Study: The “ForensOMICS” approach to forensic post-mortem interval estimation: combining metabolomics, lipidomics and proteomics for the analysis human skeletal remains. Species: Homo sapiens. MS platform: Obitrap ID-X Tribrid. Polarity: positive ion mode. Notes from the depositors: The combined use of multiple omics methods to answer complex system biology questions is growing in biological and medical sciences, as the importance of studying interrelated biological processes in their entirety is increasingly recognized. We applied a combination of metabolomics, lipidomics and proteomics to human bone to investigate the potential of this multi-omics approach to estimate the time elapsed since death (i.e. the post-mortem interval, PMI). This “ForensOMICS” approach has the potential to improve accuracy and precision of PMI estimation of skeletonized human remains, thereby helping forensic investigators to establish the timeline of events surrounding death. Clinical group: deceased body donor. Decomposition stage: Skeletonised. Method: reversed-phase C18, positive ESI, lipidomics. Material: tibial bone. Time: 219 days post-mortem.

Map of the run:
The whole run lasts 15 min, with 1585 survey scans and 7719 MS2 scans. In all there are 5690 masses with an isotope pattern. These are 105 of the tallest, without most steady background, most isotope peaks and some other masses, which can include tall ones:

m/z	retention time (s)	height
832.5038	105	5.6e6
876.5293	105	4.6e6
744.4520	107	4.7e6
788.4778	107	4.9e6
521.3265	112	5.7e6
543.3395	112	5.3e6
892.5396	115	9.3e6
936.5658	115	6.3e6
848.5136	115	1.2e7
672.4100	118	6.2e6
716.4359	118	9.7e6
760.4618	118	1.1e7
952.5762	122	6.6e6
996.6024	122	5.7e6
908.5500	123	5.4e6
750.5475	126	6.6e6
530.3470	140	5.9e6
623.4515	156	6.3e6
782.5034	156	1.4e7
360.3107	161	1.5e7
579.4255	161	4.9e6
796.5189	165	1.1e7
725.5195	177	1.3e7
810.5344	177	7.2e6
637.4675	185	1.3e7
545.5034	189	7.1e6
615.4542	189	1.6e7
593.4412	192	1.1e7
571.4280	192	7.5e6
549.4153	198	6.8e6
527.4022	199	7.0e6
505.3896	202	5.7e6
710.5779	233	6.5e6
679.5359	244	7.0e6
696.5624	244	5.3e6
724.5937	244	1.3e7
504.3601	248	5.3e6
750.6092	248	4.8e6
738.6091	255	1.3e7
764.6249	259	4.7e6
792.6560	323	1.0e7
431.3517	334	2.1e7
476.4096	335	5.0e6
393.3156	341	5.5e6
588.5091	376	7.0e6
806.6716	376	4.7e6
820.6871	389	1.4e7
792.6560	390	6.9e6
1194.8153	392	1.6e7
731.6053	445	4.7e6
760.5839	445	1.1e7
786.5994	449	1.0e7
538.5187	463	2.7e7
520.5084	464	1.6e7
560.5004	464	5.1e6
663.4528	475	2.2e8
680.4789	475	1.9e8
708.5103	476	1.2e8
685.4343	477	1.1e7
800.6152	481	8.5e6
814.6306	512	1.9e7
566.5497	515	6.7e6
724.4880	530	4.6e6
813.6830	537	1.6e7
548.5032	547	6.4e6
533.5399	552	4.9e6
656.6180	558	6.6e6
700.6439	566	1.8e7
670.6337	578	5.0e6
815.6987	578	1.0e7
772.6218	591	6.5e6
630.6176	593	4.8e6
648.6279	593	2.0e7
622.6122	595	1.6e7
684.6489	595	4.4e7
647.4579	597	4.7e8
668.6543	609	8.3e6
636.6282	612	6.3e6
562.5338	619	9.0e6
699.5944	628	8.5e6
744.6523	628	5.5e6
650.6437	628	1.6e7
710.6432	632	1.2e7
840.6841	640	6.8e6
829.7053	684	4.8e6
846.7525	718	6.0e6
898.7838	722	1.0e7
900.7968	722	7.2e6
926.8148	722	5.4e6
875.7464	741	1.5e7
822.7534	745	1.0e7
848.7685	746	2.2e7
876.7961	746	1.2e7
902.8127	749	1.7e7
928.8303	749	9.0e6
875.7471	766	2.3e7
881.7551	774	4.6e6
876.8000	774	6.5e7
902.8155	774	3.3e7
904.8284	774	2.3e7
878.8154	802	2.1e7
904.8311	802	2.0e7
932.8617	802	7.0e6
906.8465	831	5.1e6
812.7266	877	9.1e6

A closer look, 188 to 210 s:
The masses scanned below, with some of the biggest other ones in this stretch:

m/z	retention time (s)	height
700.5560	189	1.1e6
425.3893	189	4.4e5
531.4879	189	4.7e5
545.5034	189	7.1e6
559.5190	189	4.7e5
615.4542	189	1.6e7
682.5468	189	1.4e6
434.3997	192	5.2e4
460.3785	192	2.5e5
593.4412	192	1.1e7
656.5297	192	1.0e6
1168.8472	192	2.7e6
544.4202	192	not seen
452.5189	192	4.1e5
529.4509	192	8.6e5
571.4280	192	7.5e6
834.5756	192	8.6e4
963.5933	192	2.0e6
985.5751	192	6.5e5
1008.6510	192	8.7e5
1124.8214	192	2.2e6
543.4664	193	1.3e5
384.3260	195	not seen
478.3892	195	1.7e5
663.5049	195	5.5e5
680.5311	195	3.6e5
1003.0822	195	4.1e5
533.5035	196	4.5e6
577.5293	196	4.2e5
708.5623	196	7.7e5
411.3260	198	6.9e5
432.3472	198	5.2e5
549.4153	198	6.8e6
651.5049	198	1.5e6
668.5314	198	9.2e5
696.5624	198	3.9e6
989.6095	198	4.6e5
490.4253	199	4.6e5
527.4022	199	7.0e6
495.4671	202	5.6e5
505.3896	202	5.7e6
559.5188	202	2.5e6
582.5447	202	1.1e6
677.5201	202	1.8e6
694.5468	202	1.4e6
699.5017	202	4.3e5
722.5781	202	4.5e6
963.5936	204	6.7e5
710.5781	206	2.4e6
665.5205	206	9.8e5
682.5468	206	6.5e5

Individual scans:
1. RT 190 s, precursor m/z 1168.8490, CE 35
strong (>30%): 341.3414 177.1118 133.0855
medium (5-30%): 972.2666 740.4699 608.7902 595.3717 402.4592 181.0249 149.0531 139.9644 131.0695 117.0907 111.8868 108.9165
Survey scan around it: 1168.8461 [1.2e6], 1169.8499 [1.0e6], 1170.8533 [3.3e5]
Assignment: Ion C58H122NO21+, likely [M+NH4]+ of C58H118O21; structure open. A better scan would help confirm this. Confidence 0.72.
Candidates for C58H118O21 [M+NH4]+, with the chance of each: CCCCCCCCCCCCCCCCCCOCCOCCOCCOCCOCCOCCOCCOCCOCCOCCOCCOCCOCCOCCOCCOCCOCCOCCOCCOCCO 0.23 | other 0.77

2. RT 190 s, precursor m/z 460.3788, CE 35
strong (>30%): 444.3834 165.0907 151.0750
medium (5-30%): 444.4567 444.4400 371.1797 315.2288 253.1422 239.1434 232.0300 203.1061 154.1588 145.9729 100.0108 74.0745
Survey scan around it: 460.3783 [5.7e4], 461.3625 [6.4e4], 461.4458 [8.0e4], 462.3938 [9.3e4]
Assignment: Fragments with one fitting formula: 165.0907 C10H13O2+, 154.1588 C10H20N+, 151.0750 C9H11O2+. Formula candidates: C29H50NO3+ 0.37. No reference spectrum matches.

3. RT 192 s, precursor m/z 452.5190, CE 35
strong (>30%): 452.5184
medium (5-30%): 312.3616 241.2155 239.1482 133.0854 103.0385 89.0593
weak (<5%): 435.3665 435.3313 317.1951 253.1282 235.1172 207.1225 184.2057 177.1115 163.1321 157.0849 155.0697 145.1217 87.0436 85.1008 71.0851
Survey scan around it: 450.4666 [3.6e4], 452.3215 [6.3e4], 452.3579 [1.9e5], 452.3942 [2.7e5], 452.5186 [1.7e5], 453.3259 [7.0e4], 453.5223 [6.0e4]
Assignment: Assigned ions: 312.3616 C21H46N+, 184.2057 C12H26N+, 71.0851 C5H11+. Best ion formula, uncertain: C31H66N+. The spectrum may be mixed.

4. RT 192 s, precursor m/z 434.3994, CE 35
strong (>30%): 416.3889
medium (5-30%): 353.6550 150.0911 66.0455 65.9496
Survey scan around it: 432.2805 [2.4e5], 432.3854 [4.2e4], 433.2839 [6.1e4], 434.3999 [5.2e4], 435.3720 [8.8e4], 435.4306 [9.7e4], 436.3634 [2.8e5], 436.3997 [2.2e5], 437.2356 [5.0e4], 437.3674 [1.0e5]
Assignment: Losses from the precursor: H2O to 416.3889. Best ion formula, uncertain: C28H52NO2+. A better scan would help confirm this. Confidence 0.69.

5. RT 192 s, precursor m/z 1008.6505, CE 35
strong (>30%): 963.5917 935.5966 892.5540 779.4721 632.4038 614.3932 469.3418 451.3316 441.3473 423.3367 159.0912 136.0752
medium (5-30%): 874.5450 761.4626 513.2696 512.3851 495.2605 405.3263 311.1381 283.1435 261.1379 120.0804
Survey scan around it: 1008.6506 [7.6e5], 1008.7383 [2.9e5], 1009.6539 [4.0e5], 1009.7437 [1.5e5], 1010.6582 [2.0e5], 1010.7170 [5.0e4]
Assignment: Losses from the precursor: C2H7N to 963.5917. Fragments with one fitting formula: 159.0912 C10H11N2+, 136.0752 C8H10NO+, 120.0804 C8H10N+. Commonly read as 159.0912 (tryptophan immonium), 136.0752 (tyrosine immonium), 120.0804 (phenylalanine immonium), though other structures fit. Formula: undetermined. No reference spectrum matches.

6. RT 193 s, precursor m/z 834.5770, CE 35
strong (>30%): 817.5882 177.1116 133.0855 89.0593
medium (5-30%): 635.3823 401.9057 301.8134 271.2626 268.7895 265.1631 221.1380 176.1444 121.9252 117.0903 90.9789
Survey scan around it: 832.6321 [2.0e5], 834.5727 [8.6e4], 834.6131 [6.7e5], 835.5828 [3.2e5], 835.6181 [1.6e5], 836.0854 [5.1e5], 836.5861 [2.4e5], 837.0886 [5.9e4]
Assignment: Fragments with one fitting formula: 117.0903 C6H13O2+, 89.0593 C4H9O2+. Commonly read as 89.0593 (polyethylene glycol unit), though other structures fit. Formula: undetermined. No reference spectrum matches. The spectrum may be mixed.

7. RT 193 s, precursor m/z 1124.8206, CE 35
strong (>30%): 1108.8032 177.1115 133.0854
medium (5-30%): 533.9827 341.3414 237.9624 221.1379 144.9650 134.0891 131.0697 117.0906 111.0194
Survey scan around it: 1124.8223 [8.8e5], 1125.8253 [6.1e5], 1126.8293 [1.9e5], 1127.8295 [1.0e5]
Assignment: Assigned ions: 341.3414 C22H45O2+, 221.1379 C10H21O5+, 177.1115 C8H17O4+, 117.0906 C6H13O2+. [M+NH4]+ of C56H114O20; a weak lead is CCCCCCCCCCCCCCCCCCOCCOCCOCCOCCOCCOCCOCCOCCOCCOCCOCCOCCOCCOCCOCCOCCOCCOCCOCCO or something close to it. Confidence 0.52.
Candidates for C56H114O20 [M+NH4]+, with the chance of each: CCCCCCCCCCCCCCCCCCOCCOCCOCCOCCOCCOCCOCCOCCOCCOCCOCCOCCOCCOCCOCCOCCOCCOCCOCCO 0.46 | other 0.54

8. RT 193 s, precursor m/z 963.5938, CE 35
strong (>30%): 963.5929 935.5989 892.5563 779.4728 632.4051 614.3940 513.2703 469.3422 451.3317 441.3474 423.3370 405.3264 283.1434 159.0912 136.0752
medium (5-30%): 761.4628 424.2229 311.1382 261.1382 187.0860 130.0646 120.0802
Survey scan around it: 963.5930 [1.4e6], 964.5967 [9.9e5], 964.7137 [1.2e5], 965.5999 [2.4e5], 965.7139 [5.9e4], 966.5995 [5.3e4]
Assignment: Losses from the precursor: CO to 935.5989. Fragments with one fitting formula: 159.0912 C10H11N2+, 136.0752 C8H10NO+, 130.0646 C9H8N+, 120.0802 C8H10N+. Commonly read as 159.0912 (tryptophan immonium), 136.0752 (tyrosine immonium), 130.0646 (indole methylene), though other structures fit. Formula: undetermined. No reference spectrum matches.

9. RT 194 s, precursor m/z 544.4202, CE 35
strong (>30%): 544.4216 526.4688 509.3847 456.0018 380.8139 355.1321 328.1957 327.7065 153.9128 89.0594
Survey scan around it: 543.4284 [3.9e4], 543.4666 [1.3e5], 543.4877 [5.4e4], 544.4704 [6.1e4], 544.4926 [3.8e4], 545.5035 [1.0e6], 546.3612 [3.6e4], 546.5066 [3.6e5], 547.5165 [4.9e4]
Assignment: Best ion formula, uncertain: C30H58NO7+. A better scan would help confirm this.

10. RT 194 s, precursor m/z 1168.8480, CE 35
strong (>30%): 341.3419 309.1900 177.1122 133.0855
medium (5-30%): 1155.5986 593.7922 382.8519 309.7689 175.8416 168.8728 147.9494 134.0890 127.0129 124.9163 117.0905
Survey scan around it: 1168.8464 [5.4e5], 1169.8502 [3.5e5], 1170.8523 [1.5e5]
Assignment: Best ion formula, uncertain: C58H122NO21+. A better scan would help confirm this. Some main peaks are unassigned, so the spectrum may be mixed.

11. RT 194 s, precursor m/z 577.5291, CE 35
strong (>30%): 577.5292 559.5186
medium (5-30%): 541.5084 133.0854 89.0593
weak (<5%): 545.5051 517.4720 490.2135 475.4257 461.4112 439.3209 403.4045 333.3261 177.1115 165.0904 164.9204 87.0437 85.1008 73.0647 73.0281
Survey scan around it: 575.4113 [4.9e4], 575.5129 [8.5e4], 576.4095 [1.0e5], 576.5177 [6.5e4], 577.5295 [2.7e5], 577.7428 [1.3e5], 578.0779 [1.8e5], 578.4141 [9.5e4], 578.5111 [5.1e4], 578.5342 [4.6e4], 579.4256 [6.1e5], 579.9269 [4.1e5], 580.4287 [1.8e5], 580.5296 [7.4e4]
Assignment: Losses from the precursor: H2O to 559.5186. Best ion formula, uncertain: C36H69N2O3+. This ion alone may not settle the call. Confidence 0.68. The spectrum may be mixed.

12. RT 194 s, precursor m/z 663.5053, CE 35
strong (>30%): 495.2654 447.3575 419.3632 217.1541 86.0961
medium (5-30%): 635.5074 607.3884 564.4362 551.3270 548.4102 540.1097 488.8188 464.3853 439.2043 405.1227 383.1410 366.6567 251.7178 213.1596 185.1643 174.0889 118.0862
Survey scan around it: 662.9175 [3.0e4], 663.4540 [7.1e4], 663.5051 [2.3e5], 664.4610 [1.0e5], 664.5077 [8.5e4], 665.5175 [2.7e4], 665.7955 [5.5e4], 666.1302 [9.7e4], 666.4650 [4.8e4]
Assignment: Fragments with one fitting formula: 118.0862 C5H12NO2+, 86.0961 C5H12N+. Commonly read as 86.0961 (leucine or isoleucine immonium), though other structures fit. Formula: undetermined. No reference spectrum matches.

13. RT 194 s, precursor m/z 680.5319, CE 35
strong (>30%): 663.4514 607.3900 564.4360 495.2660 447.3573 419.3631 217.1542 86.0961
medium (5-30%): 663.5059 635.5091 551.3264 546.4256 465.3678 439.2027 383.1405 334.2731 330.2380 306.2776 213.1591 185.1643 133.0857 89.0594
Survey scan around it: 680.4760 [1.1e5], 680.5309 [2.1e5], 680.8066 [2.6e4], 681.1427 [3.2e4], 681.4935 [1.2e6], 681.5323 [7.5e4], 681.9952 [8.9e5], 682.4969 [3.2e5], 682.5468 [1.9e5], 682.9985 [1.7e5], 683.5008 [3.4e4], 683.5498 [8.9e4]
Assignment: Losses from the precursor: NH3 to 663.5059, CH3NO to 635.5091. Fragments with one fitting formula: 89.0594 C4H9O2+, 86.0961 C5H12N+. Commonly read as 89.0594 (polyethylene glycol unit), 86.0961 (leucine or isoleucine immonium), though other structures fit. Formula: undetermined. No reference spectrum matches.

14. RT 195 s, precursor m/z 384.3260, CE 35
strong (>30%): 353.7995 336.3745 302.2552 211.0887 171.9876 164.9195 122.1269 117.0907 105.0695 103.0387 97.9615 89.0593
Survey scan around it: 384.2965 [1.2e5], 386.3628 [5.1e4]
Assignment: Best ion formula, uncertain: C26H42NO+. A better scan would help confirm this. Some main peaks are unassigned, so the spectrum may be mixed.

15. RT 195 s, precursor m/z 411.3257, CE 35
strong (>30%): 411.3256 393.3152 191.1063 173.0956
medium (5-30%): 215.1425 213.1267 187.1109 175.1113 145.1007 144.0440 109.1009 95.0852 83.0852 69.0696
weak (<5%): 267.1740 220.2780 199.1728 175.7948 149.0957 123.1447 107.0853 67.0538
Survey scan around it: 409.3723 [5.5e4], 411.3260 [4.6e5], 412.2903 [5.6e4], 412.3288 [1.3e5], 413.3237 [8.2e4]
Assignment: Fragments: 393.3152 C28H41O+, 191.1063 C12H15O2+, 175.1113 C12H15O+, 173.0956 C12H13O+. The ion is C28H43O2+. Confidence 1.00. Likely class: Steroids and steroid derivatives.

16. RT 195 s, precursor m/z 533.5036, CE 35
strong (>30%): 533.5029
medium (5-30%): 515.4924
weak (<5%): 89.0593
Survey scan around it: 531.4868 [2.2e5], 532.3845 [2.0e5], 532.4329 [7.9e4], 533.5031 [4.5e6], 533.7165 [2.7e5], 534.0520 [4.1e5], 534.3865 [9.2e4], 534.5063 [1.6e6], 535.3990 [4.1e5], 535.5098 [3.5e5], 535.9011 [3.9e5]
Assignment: Losses from the precursor: H2O to 515.4924. Best ion formula, uncertain: C34H65N2O2+. Confidence 0.77. Likely class: Fatty Acyls.

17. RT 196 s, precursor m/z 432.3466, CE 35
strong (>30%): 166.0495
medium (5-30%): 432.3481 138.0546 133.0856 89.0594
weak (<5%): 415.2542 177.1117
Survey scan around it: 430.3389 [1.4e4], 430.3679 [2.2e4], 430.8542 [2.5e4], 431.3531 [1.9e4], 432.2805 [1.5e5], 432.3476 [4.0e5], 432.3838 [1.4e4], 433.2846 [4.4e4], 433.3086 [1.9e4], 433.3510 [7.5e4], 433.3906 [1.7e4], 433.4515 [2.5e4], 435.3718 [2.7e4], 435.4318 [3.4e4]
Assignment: Fragments with one fitting formula: 138.0546 C7H8NO2+, 89.0594 C4H9O2+. Formula: undetermined. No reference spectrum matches.

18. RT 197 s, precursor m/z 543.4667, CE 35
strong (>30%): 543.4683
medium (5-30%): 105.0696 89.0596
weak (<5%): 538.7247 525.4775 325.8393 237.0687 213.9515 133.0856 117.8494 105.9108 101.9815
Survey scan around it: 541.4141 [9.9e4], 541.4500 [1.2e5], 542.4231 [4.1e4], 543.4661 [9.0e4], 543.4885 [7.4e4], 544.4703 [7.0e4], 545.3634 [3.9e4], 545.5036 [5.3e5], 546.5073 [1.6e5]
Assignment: Best ion formula, uncertain: C38H59N2+. A better scan would help confirm this.

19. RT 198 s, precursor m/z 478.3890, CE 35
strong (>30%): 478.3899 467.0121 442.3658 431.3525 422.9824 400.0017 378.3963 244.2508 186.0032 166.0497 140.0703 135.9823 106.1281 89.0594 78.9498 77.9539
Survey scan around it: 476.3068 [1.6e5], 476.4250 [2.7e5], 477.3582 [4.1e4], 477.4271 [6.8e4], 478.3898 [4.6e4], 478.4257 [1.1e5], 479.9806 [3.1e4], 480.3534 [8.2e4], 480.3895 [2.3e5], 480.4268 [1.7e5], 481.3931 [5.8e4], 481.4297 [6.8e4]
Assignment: Best ion formula, uncertain: C29H52NO4+. A better scan would help confirm this. The spectrum may be mixed.

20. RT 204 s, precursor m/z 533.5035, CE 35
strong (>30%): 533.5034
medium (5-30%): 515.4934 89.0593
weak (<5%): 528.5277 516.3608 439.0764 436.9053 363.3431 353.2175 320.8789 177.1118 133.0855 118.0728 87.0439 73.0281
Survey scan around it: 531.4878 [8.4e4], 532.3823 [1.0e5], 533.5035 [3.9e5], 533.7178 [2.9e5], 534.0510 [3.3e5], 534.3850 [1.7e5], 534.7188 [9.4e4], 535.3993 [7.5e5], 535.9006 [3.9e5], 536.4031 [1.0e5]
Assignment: Losses from the precursor: H2O to 515.4934. Best ion formula, uncertain: C34H65N2O2+. A better scan would help confirm this. Confidence 0.75. The spectrum may be mixed.

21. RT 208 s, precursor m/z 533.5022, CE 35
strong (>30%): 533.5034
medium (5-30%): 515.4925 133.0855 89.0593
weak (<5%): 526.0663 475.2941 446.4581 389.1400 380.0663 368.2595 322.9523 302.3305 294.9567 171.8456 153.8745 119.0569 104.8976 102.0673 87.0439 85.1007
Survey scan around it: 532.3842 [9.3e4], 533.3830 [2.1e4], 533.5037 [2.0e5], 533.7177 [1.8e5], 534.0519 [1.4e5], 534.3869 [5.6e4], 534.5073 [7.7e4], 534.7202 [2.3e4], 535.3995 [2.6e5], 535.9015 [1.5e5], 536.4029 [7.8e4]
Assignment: Best ion formula, uncertain: C34H65N2O2+. A better scan would help confirm this. The spectrum may be mixed.

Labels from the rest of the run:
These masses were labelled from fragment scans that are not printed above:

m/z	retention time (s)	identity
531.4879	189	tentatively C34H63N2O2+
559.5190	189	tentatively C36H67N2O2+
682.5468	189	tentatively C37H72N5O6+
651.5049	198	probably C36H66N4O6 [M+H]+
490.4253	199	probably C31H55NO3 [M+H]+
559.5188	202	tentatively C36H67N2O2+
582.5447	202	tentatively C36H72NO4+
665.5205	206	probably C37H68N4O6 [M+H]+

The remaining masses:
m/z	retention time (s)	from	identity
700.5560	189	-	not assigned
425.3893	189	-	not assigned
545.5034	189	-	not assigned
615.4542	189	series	probably an ethoxylated polymer, one of a series with steps of C2H4O
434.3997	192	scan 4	tentatively C28H52NO2+
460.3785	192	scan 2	not assigned
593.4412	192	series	probably an ethoxylated polymer, one of a series with steps of C2H4O
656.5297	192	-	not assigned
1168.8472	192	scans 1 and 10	probably C58H118O21 [M+NH4]+
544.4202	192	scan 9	tentatively C30H58NO7+ (not in the survey scan, so doubtful)
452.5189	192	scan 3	tentatively C31H66N+ (the spectrum may be mixed)
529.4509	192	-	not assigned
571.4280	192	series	probably an ethoxylated polymer, one of a series with steps of C2H4O
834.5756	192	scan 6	not assigned
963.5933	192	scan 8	not assigned
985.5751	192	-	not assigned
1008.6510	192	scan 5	not assigned
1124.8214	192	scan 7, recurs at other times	tentatively CCCCCCCCCCCCCCCCCCOCCOCCOCCOCCOCCOCCOCCOCCOCCOCCOCCOCCOCCOCCOCCOCCOCCOCCOCCO or an isomer, C56H114O20 [M+NH4]+, usually a lab contaminant (perhaps background, or a peak's tail)
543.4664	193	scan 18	tentatively C38H59N2+
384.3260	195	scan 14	tentatively C26H42NO+ (the spectrum may be mixed) (not in the survey scan, so doubtful)
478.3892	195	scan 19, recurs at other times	tentatively C29H52NO4+ (the spectrum may be mixed) (perhaps background, or a peak's tail)
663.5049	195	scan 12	not assigned
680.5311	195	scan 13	not assigned
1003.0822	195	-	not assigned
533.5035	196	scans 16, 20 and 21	tentatively C34H65N2O2+
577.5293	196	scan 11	tentatively C36H69N2O3+ (the spectrum may be mixed)
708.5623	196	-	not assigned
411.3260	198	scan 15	C28H43O2+
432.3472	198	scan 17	not assigned
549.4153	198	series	probably an ethoxylated polymer, one of a series with steps of C2H4O
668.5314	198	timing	probably [M+NH4]+ of the molecule that gives 651.5049 (C36H66N4O6)
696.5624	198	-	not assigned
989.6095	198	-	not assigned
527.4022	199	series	probably an ethoxylated polymer, one of a series with steps of C2H4O
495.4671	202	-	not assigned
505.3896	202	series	probably an ethoxylated polymer, one of a series with steps of C2H4O
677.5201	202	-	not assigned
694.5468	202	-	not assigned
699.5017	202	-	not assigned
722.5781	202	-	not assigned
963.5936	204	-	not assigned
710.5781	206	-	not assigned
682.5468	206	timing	probably [M+NH4]+ of the molecule that gives 665.5205 (C37H68N4O6)

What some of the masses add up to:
- At 198 s, 2 masses probably come from one molecule, C36H66N4O6: 651.5049 [M+H]+ and 668.5314 [M+NH4]+.
- At 206 s, 2 masses probably come from one molecule, C37H68N4O6: 665.5205 [M+H]+ and 682.5468 [M+NH4]+.